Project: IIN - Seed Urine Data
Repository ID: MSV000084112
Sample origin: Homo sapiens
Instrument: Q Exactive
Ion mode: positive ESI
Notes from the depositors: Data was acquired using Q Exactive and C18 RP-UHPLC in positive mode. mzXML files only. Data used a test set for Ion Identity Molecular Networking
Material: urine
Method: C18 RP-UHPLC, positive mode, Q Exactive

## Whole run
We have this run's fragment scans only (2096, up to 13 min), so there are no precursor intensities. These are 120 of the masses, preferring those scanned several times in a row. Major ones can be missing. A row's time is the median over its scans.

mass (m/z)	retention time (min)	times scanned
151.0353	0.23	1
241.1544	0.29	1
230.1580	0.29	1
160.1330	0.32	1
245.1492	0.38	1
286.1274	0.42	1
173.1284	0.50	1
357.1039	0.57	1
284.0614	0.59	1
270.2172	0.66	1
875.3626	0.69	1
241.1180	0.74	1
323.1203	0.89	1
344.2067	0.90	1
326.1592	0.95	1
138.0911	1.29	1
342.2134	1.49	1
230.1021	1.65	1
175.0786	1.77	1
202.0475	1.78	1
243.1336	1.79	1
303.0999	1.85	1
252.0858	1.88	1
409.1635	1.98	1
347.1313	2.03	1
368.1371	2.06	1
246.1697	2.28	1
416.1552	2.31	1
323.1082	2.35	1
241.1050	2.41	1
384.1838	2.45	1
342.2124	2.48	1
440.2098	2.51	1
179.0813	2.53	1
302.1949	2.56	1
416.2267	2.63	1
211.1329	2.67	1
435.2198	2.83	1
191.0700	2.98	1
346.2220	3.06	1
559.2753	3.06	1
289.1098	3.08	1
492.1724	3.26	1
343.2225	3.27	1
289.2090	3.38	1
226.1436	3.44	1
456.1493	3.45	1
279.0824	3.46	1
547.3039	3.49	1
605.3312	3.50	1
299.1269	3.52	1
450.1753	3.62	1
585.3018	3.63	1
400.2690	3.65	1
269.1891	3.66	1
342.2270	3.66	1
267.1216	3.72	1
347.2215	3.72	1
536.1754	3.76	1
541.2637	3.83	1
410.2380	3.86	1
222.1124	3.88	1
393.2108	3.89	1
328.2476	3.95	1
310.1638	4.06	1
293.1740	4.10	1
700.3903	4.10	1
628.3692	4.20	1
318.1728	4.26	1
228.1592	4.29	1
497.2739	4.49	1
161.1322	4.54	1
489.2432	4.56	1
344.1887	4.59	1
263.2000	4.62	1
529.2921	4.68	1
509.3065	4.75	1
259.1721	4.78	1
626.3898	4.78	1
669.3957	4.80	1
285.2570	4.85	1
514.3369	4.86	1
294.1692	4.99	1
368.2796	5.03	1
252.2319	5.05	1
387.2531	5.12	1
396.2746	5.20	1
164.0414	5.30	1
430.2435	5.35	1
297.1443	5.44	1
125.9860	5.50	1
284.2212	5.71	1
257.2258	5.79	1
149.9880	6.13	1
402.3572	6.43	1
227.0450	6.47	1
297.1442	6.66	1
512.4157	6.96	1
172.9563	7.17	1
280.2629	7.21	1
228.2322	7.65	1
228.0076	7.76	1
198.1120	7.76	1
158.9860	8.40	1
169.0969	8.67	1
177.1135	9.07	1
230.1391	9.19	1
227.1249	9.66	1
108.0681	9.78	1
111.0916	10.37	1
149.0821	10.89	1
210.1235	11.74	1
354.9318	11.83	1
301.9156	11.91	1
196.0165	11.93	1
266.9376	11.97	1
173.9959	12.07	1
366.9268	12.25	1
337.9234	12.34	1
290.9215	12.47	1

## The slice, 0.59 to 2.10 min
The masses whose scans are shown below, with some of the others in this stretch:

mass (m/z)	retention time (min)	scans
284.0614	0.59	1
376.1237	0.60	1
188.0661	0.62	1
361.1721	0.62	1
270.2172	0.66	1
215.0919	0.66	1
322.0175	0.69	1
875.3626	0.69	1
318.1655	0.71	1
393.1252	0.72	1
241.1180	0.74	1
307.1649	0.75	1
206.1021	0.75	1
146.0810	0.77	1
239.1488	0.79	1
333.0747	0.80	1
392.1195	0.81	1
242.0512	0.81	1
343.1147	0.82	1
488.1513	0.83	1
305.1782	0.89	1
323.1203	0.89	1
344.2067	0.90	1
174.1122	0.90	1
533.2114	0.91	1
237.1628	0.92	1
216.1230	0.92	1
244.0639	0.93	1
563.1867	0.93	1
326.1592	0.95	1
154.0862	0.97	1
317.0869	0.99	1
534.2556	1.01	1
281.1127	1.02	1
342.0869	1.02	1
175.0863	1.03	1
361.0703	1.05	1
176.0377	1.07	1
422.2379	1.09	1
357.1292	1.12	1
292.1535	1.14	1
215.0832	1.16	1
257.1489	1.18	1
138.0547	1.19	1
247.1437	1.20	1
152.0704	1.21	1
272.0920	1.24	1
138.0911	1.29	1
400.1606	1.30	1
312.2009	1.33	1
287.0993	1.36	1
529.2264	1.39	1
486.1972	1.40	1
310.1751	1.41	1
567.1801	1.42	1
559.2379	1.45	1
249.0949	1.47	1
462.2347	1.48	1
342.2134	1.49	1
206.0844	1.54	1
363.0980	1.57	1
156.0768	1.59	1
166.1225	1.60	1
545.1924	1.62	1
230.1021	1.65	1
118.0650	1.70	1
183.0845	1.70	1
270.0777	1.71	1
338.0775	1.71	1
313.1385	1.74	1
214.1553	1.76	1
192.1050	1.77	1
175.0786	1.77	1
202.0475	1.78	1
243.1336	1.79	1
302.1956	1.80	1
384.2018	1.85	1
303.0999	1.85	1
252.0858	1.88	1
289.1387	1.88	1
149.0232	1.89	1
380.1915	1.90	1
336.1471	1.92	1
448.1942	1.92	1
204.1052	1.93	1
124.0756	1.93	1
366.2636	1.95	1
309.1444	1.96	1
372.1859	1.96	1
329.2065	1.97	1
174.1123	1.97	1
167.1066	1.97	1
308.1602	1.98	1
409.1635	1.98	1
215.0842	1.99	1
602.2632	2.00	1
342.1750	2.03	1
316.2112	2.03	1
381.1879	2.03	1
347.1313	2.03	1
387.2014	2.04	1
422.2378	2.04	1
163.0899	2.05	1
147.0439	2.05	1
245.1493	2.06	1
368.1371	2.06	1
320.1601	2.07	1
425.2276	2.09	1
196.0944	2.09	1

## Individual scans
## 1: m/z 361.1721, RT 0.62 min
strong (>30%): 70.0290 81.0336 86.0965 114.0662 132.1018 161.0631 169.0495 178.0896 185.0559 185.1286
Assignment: Ion C14H25N4O7+, likely [M+H]+ of C14H24N4O7; structure open.
Peaks:
m/z 70.0290 C3H4NO+
m/z 81.0336 C5H5O+
m/z 86.0965 C5H12N+
m/z 114.0662 C4H8N3O+
m/z 132.1018 C6H14NO2+
m/z 169.0495 C8H9O4+
m/z 185.0559 C7H9N2O4+
m/z 185.1286 C9H17N2O2+

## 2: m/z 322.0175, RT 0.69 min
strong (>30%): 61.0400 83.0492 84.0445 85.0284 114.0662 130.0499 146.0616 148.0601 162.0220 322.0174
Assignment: Best ion formula, uncertain: C9H17KNO5S2+. This ion alone may not settle the call.
Peaks:
m/z 83.0492 C5H7O+
m/z 84.0445 C4H6NO+
m/z 85.0284 C4H5O2+
m/z 130.0499 C5H8NO3+
m/z 148.0601 C5H10NO4+
m/z 162.0220 C5H8NO3S+
m/z 322.0174 C9H17KNO5S2+ precursor

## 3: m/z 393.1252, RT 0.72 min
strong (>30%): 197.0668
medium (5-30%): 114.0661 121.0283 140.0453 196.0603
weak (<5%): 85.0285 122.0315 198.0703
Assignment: The ion at 197.0668 would be the monomer if this is a proton-bound dimer. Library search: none. Formula candidates: C13H21N4O10+, score 0.17. Small ions: 140.0453 C5H6N3O2+, 114.0661 C4H8N3O+.

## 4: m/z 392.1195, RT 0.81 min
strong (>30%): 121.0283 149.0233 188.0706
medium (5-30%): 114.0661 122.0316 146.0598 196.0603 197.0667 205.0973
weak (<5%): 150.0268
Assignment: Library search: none. Formula candidates: C16H18N5O7+, score 0.32. Small ions: 114.0661 C4H8N3O+.

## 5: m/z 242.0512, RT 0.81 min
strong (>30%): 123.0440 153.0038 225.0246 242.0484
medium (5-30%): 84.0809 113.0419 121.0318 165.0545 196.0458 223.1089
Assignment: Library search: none. Formula candidates: C7H16NO4S2+, score 0.76. The first would be C7H15NO4S2 as [M+H]+. Under C7H16NO4S2+: fragment formulas: 225.0246 C7H13O4S2+, 196.0458 C6H14NO2S2+, 153.0038 C4H9O2S2+, 123.0440 C7H7O2+, 121.0318 C4H9O2S+, 113.0419 C6H9S+, 84.0809 C5H10N+. Losses from the precursor: NH3 to 225.0246, CH2O2 to 196.0458.

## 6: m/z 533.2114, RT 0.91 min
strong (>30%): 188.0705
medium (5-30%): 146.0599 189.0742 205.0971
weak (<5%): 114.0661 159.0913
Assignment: Best ion formula, uncertain: C26H33N2O10+.
Peaks:
m/z 146.0599 C9H8NO+
m/z 188.0705 C11H10NO2+
m/z 205.0971 C11H13N2O2+

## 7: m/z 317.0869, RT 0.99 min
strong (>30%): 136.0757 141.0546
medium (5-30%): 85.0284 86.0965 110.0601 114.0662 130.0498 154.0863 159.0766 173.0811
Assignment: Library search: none. No formula scored well. Losses from the precursor: C6H8O6 to 141.0546. Small ions: 159.0766 C6H11N2O3+, 154.0863 C8H12NO2+, 141.0546 C7H9O3+, 136.0757 C8H10NO+, 130.0498 C5H8NO3+, 114.0662 C4H8N3O+, 110.0601 C6H8NO+, 86.0965 C5H12N+, 85.0284 C4H5O2+. Often a marker: 136.0757 (tyrosine immonium); isomers are possible.

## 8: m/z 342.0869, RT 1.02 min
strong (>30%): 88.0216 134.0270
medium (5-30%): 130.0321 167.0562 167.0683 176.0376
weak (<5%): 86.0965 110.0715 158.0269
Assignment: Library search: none. Formula candidates: C15H15F3N3OS+, score 0.84; C12H16N5O5S+, score 0.14. The first would be C15H14F3N3OS as [M+H]+. Under C15H15F3N3OS+: assigned product ions: 167.0683 C7H10F3O+, 130.0321 C5H8NOS+, 88.0216 C3H6NS+, 86.0965 C5H12N+.

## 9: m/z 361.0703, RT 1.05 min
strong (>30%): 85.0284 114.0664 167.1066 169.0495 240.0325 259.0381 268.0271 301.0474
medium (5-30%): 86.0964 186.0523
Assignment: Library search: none. No formula scored well. Small ions: 114.0664 C4H8N3O+, 86.0964 C5H12N+, 85.0284 C4H5O2+. Often a marker: 86.0964 (leucine or isoleucine immonium); isomers are possible.

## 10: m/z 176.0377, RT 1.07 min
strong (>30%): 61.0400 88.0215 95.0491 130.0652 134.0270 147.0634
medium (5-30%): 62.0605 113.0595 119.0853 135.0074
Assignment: Best ion formula, uncertain: C6H10NO3S+. The call may need more than this one scan.

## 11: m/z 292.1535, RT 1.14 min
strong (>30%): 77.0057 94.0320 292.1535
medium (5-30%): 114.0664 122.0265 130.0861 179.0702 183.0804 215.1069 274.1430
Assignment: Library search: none. No formula scored well. Losses from the precursor: H2O to 274.1430. Small ions: 130.0861 C6H12NO2+.

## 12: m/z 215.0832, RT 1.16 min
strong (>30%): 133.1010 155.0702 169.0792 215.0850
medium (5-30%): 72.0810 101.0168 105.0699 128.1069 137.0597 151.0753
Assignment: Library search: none. No formula scored well. Small ions: 133.1010 C10H13+, 128.1069 C7H14NO+, 105.0699 C8H9+, 72.0810 C4H10N+.

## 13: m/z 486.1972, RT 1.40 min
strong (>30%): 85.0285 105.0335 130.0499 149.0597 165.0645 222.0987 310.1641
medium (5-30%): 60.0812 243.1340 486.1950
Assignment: Best ion formula, uncertain: C22H32NO11+. A better scan would help confirm this.
Peaks:
m/z 60.0812 C3H10N+
m/z 85.0285 C4H5O2+
m/z 105.0335 C7H5O+
m/z 130.0499 C5H8NO3+
m/z 149.0597 C9H9O2+
m/z 310.1641 C16H24NO5+
m/z 486.1950 C22H32NO11+ precursor
Structure candidates for C22H31NO11 [M+H]+, most likely first:
C[N+](C)(C)CC(CC(=O)[O-])OC(=O)CCc1cccc(OC2OC(C(=O)O)C(O)C(O)C2O)c1 (in silico): 11%
C[N+](C)(C)CC(CC(=O)[O-])OC(=O)CCc1ccccc1OC1OC(C(=O)O)C(O)C(O)C1O (in silico): 3%
none of these: 86%

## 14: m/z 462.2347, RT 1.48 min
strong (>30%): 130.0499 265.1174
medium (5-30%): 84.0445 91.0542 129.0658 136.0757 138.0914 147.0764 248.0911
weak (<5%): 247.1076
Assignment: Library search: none. Formula candidates: C22H32N5O6+, score 0.27. Small ions: 147.0764 C5H11N2O3+, 138.0914 C8H12NO+, 136.0757 C8H10NO+, 130.0499 C5H8NO3+, 129.0658 C5H9N2O2+, 91.0542 C7H7+, 84.0445 C4H6NO+.

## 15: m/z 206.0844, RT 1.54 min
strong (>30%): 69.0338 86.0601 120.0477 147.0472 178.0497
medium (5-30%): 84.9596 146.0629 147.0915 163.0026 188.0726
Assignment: Ion C8H16NO3S+, likely [M+H]+ of C8H15NO3S; structure open.
Peaks:
m/z 69.0338 C4H5O+
m/z 86.0601 C4H8NO+
m/z 120.0477 C4H10NOS+ (loss of C4H6O2)
m/z 146.0629 C6H12NOS+ (loss of C2H4O2)
m/z 147.0472 C6H11O2S+ (loss of C2H5NO)

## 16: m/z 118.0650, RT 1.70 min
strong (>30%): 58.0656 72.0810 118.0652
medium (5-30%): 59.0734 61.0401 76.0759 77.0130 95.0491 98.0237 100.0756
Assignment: Best ion formula, uncertain: C8H8N+.

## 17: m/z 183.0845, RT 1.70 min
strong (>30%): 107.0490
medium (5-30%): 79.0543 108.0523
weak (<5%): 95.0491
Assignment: Best ion formula, uncertain: C10H15OS+.
Peaks:
m/z 79.0543 C6H7+
m/z 107.0490 C7H7O+ (loss of C3H8S)

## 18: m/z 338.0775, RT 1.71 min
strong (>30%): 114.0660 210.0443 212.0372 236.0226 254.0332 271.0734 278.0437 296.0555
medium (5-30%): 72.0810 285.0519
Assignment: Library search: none. No formula scored well. Small ions: 114.0660 C4H8N3O+, 72.0810 C4H10N+.

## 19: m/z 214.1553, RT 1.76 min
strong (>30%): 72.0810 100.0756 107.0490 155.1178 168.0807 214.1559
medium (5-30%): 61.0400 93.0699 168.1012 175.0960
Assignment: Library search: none. No formula scored well. Small ions: 155.1178 C8H15N2O+, 100.0756 C5H10NO+, 93.0699 C7H9+, 72.0810 C4H10N+.

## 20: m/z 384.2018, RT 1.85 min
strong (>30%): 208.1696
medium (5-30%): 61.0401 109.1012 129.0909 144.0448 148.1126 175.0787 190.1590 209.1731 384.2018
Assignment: Best ion formula, uncertain: C19H30NO7+. This ion alone may not settle the call.
Peaks:
m/z 109.1012 C8H13+
m/z 129.0909 C7H13O2+
m/z 144.0448 C9H6NO+
m/z 148.1126 C10H14N+
m/z 190.1590 C13H20N+
m/z 208.1696 C13H22NO+
m/z 384.2018 C19H30NO7+ precursor

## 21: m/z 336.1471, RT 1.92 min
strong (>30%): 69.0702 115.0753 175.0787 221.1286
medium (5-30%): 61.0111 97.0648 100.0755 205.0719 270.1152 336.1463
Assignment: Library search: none. No formula scored well. Small ions: 115.0753 C6H11O2+, 100.0755 C5H10NO+, 97.0648 C6H9O+, 69.0702 C5H9+.

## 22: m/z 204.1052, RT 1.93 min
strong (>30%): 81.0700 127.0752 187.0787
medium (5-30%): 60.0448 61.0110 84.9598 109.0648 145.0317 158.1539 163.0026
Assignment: Best ion formula, uncertain: C9H18NO2S+.
Peaks:
m/z 60.0448 C2H6NO+
m/z 61.0110 C2H5S+
m/z 81.0700 C6H9+
m/z 109.0648 C7H9O+
m/z 127.0752 C7H11O2+ (loss of C2H7NS)
m/z 145.0317 C6H9O2S+ (loss of C3H9N)
m/z 187.0787 C9H15O2S+ (loss of NH3)

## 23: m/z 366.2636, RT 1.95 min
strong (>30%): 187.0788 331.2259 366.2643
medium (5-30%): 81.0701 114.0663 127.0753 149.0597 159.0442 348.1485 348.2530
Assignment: Best ion formula, uncertain: C21H36NO4+.
Peaks:
m/z 81.0701 C6H9+
m/z 127.0753 C7H11O2+
m/z 149.0597 C9H9O2+
m/z 159.0442 C10H7O2+
m/z 331.2259 C21H31O3+ (loss of H2O + NH3)
m/z 348.2530 C21H34NO3+ (loss of H2O)
m/z 366.2643 C21H36NO4+ precursor

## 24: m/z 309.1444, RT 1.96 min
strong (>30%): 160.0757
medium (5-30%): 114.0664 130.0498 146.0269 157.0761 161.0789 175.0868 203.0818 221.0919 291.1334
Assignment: Ion C15H21N2O5+, likely [M+H]+ of C15H20N2O5; structure open.
Peaks:
m/z 130.0498 C5H8NO3+
m/z 157.0761 C10H9N2+
m/z 160.0757 C10H10NO+
m/z 175.0868 C10H11N2O+
m/z 203.0818 C11H11N2O2+
m/z 221.0919 C11H13N2O3+ (loss of C4H8O2)
m/z 291.1334 C15H19N2O4+ (loss of H2O)

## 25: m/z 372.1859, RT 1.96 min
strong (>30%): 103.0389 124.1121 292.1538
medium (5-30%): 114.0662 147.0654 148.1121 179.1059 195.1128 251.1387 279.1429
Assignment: Probably not a sample metabolite as such: magnesium adduct ion, MgC16H30NO7+.

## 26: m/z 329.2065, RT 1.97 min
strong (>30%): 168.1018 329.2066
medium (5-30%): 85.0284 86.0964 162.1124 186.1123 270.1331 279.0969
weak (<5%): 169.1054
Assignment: Ion C16H29N2O5+, likely [M+H]+ of C16H28N2O5; structure open.
Peaks:
m/z 85.0284 C4H5O2+
m/z 86.0964 C5H12N+
m/z 162.1124 C7H16NO3+
m/z 168.1018 C9H14NO2+
m/z 186.1123 C9H16NO3+
m/z 270.1331 C13H20NO5+ (loss of C3H9N)
m/z 329.2066 C16H29N2O5+ precursor
Structure candidates for C16H28N2O5 [M+H]+, most likely first:
C[N+](C)(C)CC(CC(=O)[O-])OC(=O)CCC(=O)N1CCCCC1 (in silico): 18%
none of these: 82%

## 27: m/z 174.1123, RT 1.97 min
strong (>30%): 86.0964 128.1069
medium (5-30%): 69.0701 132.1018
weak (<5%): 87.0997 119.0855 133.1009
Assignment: Tentatively N-acetyl-l-leucine, CC(=O)NC(CC(C)C)C(=O)O or a related isomer (C8H15NO3, [M+H]+). Class: Carboxylic acids and derivatives.
Peaks:
m/z 69.0701 C5H9+
m/z 86.0964 C5H12N+ (loss of C3H4O3)
m/z 128.1069 C7H14NO+ (loss of CH2O2)
m/z 132.1018 C6H14NO2+ (loss of C2H2O)

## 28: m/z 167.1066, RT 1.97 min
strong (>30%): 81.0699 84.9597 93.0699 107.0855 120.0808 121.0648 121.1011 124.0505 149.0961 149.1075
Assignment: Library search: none. No formula scored well. Losses from the precursor: H2O to 149.0961, CH2O2 to 121.1011, C2H6O to 121.0648, C2H4O2 to 107.0855. Small ions: 149.0961 C10H13O+, 124.0505 C5H6N3O+, 121.1011 C9H13+, 121.0648 C8H9O+, 120.0808 C8H10N+, 107.0855 C8H11+, 93.0699 C7H9+, 81.0699 C6H9+. Often a marker: 120.0808 (phenylalanine immonium); isomers are possible.

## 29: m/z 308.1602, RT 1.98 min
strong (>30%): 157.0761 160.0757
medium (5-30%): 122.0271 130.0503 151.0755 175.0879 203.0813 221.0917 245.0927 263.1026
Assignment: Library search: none. Formula candidates: C15H22N3O4+, score 0.87. The first would be C15H21N3O4 as [M+H]+. Under C15H22N3O4+: fragment formulas: 263.1026 C13H15N2O4+, 245.0927 C13H13N2O3+, 221.0917 C11H13N2O3+, 203.0813 C11H11N2O2+, 160.0757 C10H10NO+, 157.0761 C10H9N2+, 151.0755 C9H11O2+, 130.0503 C5H8NO3+. Losses from the precursor: C2H7N to 263.1026.

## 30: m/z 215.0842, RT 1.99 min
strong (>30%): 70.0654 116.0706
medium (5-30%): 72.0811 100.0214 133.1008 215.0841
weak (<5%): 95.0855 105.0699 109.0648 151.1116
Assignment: Best ion formula, uncertain: C9H15N2O2S+.
Peaks:
m/z 70.0654 C4H8N+
m/z 72.0811 C4H10N+
m/z 95.0855 C7H11+
m/z 100.0214 C4H6NS+
m/z 105.0699 C8H9+
m/z 109.0648 C7H9O+
m/z 116.0706 C5H10NO2+ (loss of C4H5NS)
m/z 215.0841 C9H15N2O2S+ precursor

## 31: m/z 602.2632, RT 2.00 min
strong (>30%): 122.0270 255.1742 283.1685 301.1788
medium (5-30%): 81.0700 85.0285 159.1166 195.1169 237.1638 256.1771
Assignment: Best ion formula, uncertain: C28H44NO11S+.
Peaks:
m/z 81.0700 C6H9+
m/z 85.0285 C4H5O2+
m/z 122.0270 C3H8NO2S+
m/z 159.1166 C12H15+
m/z 195.1169 C15H15+
m/z 237.1638 C18H21+
m/z 255.1742 C18H23O+
m/z 283.1685 C19H23O2+
m/z 301.1788 C19H25O3+

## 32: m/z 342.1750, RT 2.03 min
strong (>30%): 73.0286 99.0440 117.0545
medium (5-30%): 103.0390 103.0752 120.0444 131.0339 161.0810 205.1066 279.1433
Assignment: Ion C13H28NO9+, likely [M+NH4]+ of C13H24O9; structure open.
Peaks:
m/z 73.0286 C3H5O2+
m/z 99.0440 C5H7O2+
m/z 103.0390 C4H7O3+
m/z 103.0752 C5H11O2+
m/z 117.0545 C5H9O3+
m/z 131.0339 C5H7O4+
m/z 161.0810 C7H13O4+
m/z 205.1066 C9H17O5+
m/z 279.1433 C12H23O7+ (loss of CH5NO2)

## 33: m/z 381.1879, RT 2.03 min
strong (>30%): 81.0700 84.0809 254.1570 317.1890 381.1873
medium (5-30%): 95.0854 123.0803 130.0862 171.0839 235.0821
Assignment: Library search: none. Formula candidates: C16H33N2O4S2+, score 0.17. Small ions: 130.0862 C6H12NO2+, 123.0803 C8H11O+, 95.0854 C7H11+, 84.0809 C5H10N+, 81.0700 C6H9+. Often a marker: 84.0809 (lysine or pipecolate immonium); isomers are possible.

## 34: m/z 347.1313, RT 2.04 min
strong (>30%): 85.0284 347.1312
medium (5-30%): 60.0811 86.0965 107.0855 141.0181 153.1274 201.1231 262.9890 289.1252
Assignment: Elutes with scan 32, and the two masses fit one molecule, C13H24O9, as [M+NH4]+ there and [M+Na]+ here. From this scan alone: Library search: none. No formula scored well. Small ions: 153.1274 C10H17O+, 107.0855 C8H11+, 86.0965 C5H12N+, 85.0284 C4H5O2+, 60.0811 C3H10N+. Often a marker: 86.0965 (leucine or isoleucine immonium), 85.0284 (the acylcarnitine marker); isomers are possible.

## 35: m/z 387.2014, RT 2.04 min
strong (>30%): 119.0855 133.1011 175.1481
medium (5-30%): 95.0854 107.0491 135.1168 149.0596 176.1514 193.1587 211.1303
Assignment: Ion C19H31O8+, likely [M+H]+ of C19H30O8; structure open.
Peaks:
m/z 95.0854 C7H11+
m/z 107.0491 C7H7O+
m/z 119.0855 C9H11+
m/z 133.1011 C10H13+
m/z 135.1168 C10H15+
m/z 149.0596 C9H9O2+
m/z 175.1481 C13H19+
m/z 193.1587 C13H21O+

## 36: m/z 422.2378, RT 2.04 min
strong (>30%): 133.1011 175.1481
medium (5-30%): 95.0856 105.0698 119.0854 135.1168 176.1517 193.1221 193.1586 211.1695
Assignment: Ion C19H36NO9+, likely [M+NH4]+ of C19H32O9; structure open.
Peaks:
m/z 95.0856 C7H11+
m/z 105.0698 C8H9+
m/z 119.0854 C9H11+
m/z 133.1011 C10H13+
m/z 135.1168 C10H15+
m/z 175.1481 C13H19+
m/z 193.1221 C12H17O2+
m/z 193.1586 C13H21O+
m/z 211.1695 C13H23O2+

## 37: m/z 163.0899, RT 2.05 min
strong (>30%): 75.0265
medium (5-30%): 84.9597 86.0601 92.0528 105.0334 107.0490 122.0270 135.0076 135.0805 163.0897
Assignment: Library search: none. Formula candidates: C6H15N2OS+, score 0.41. Small ions: 86.0601 C4H8NO+.

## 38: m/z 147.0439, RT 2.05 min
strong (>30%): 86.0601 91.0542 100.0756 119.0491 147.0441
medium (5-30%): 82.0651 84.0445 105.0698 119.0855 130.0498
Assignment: Ion formula C9H7O2+; adduct and structure open.

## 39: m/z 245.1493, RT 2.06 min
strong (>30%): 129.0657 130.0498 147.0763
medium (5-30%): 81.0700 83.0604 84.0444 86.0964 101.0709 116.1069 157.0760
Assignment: Tentatively isocaproylglutamine, CC(C)CCC(=O)NC(CCC(N)=O)C(=O)O (C11H20N2O4, [M+H]+). Class: Carboxylic acids and derivatives.
Peaks:
m/z 81.0700 C6H9+
m/z 83.0604 C4H7N2+
m/z 84.0444 C4H6NO+
m/z 86.0964 C5H12N+
m/z 101.0709 C4H9N2O+
m/z 116.1069 C6H14NO+
m/z 129.0657 C5H9N2O2+
m/z 130.0498 C5H8NO3+
m/z 147.0763 C5H11N2O3+ (loss of C6H10O)
m/z 157.0760 C10H9N2+
Structure candidates for C11H20N2O4 [M+H]+, most likely first:
isocaproylglutamine, CC(C)CCC(=O)NC(CCC(N)=O)C(=O)O: 62%
hexanoylglutamine, CCCCCC(=O)NC(CCC(N)=O)C(=O)O: 17%
none of these: 21%

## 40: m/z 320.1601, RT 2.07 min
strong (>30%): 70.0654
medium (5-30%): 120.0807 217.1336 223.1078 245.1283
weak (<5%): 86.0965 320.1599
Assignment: [M+H]+ of C16H21N3O4; probably Pro-Phe-Gly, O=C(O)CNC(=O)C(Cc1ccccc1)NC(=O)C1CCCN1 or a near isomer.
Peaks:
m/z 70.0654 C4H8N+
m/z 120.0807 C8H10N+
m/z 217.1336 C13H17N2O+
m/z 223.1078 C11H15N2O3+ (loss of C5H7NO)
m/z 245.1283 C14H17N2O2+ (loss of C2H5NO2)
m/z 320.1599 C16H22N3O4+ precursor

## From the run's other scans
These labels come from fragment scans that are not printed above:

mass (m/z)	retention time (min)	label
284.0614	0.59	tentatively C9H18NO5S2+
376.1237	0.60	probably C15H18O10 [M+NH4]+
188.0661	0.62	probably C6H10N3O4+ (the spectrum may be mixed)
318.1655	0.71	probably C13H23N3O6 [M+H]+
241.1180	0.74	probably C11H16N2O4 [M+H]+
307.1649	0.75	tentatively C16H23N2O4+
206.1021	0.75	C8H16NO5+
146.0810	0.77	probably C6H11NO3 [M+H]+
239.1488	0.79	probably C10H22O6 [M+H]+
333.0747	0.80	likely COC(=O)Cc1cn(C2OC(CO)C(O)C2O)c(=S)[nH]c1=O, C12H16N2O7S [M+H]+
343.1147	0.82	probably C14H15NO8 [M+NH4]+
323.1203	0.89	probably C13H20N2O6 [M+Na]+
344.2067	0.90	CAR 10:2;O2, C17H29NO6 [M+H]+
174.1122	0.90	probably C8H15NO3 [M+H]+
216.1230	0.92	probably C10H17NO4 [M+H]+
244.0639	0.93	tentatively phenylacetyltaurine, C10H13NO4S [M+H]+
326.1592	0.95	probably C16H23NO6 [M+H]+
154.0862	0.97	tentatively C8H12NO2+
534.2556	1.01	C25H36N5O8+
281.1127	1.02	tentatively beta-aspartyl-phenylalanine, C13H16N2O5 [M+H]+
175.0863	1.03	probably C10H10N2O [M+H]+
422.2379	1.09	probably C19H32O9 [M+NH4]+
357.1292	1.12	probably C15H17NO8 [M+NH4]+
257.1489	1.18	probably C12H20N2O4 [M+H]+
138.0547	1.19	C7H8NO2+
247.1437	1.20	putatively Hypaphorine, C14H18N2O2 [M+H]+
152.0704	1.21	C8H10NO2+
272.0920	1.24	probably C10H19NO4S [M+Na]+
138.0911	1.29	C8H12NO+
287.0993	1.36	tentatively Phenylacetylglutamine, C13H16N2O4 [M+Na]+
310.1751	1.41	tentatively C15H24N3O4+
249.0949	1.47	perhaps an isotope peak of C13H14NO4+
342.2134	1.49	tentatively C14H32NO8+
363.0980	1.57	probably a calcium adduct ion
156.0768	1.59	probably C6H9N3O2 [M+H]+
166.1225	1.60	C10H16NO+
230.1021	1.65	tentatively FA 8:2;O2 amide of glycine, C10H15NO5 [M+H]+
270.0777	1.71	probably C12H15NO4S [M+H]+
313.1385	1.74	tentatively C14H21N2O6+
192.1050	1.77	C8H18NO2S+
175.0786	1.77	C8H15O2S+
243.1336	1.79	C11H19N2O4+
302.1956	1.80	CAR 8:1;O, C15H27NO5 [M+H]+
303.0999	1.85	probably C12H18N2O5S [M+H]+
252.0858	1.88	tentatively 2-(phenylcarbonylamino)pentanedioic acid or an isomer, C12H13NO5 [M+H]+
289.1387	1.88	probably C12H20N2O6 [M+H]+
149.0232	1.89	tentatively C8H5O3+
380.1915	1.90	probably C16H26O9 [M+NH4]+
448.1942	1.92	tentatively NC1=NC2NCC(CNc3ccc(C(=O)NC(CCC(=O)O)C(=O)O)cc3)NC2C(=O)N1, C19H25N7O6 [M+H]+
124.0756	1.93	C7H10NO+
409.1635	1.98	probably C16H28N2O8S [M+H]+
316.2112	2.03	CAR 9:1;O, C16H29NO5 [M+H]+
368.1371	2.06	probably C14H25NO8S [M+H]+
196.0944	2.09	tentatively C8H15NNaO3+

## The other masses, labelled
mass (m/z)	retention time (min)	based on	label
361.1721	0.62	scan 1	probably C14H24N4O7 [M+H]+
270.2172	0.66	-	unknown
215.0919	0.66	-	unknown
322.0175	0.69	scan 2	tentatively C9H17KNO5S2+
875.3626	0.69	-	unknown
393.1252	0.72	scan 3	unknown
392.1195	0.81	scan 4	unknown
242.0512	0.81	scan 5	unknown
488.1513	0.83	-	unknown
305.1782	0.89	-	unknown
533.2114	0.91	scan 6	tentatively C26H33N2O10+
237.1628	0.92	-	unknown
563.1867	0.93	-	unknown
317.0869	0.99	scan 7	unknown
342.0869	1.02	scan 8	unknown
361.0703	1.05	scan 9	unknown
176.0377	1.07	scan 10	tentatively C6H10NO3S+
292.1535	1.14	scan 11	unknown
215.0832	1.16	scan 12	unknown
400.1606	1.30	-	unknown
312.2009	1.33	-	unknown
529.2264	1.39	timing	probably [2M+H]+ of the molecule that gives 287.0993 (tentatively Phenylacetylglutamine)
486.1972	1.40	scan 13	tentatively C22H32NO11+
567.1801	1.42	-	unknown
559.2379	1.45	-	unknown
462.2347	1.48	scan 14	unknown
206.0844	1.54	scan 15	probably C8H15NO3S [M+H]+
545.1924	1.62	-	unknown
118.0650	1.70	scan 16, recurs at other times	tentatively C8H8N+ (perhaps background, or a peak's tail)
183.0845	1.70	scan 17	tentatively C10H15OS+
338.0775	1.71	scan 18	unknown
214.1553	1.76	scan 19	unknown
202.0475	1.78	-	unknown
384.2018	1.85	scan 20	tentatively C19H30NO7+
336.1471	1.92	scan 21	unknown
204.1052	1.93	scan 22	tentatively C9H18NO2S+
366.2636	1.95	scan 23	tentatively C21H36NO4+
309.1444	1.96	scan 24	probably C15H20N2O5 [M+H]+
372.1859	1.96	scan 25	probably a magnesium adduct ion
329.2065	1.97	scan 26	probably C16H28N2O5 [M+H]+
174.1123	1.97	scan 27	tentatively N-acetyl-l-leucine or an isomer, C8H15NO3 [M+H]+
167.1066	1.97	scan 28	unknown
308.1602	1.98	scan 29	unknown
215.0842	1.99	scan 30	tentatively C9H15N2O2S+
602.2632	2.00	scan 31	tentatively C28H44NO11S+
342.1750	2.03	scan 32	probably C13H24O9 [M+NH4]+
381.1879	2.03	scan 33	unknown
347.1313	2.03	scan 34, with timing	probably [M+Na]+ of the molecule that gives 342.1750 (C13H24O9)
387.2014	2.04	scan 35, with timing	probably [M+H-H2O]+ of the molecule that gives 422.2378 (C19H32O9)
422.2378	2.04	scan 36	probably C19H32O9 [M+NH4]+
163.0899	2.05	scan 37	unknown
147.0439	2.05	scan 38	probably C9H7O2+
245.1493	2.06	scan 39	tentatively isocaproylglutamine, C11H20N2O4 [M+H]+
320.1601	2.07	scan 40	likely Pro-Phe-Gly or an isomer, C16H21N3O4 [M+H]+
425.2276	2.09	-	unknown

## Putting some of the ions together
- At 1.36 min, 2 masses probably come from one molecule, tentatively Phenylacetylglutamine (C13H16N2O4): 287.0993 [M+Na]+ and 529.2264 [2M+H]+.
- At 2.03 min, 2 masses probably come from one molecule, C13H24O9: 342.1750 [M+NH4]+ and 347.1313 [M+Na]+.
- At 2.04 min, 2 masses probably come from one molecule, C19H32O9: 422.2378 [M+NH4]+ and 387.2014 [M+H-H2O]+.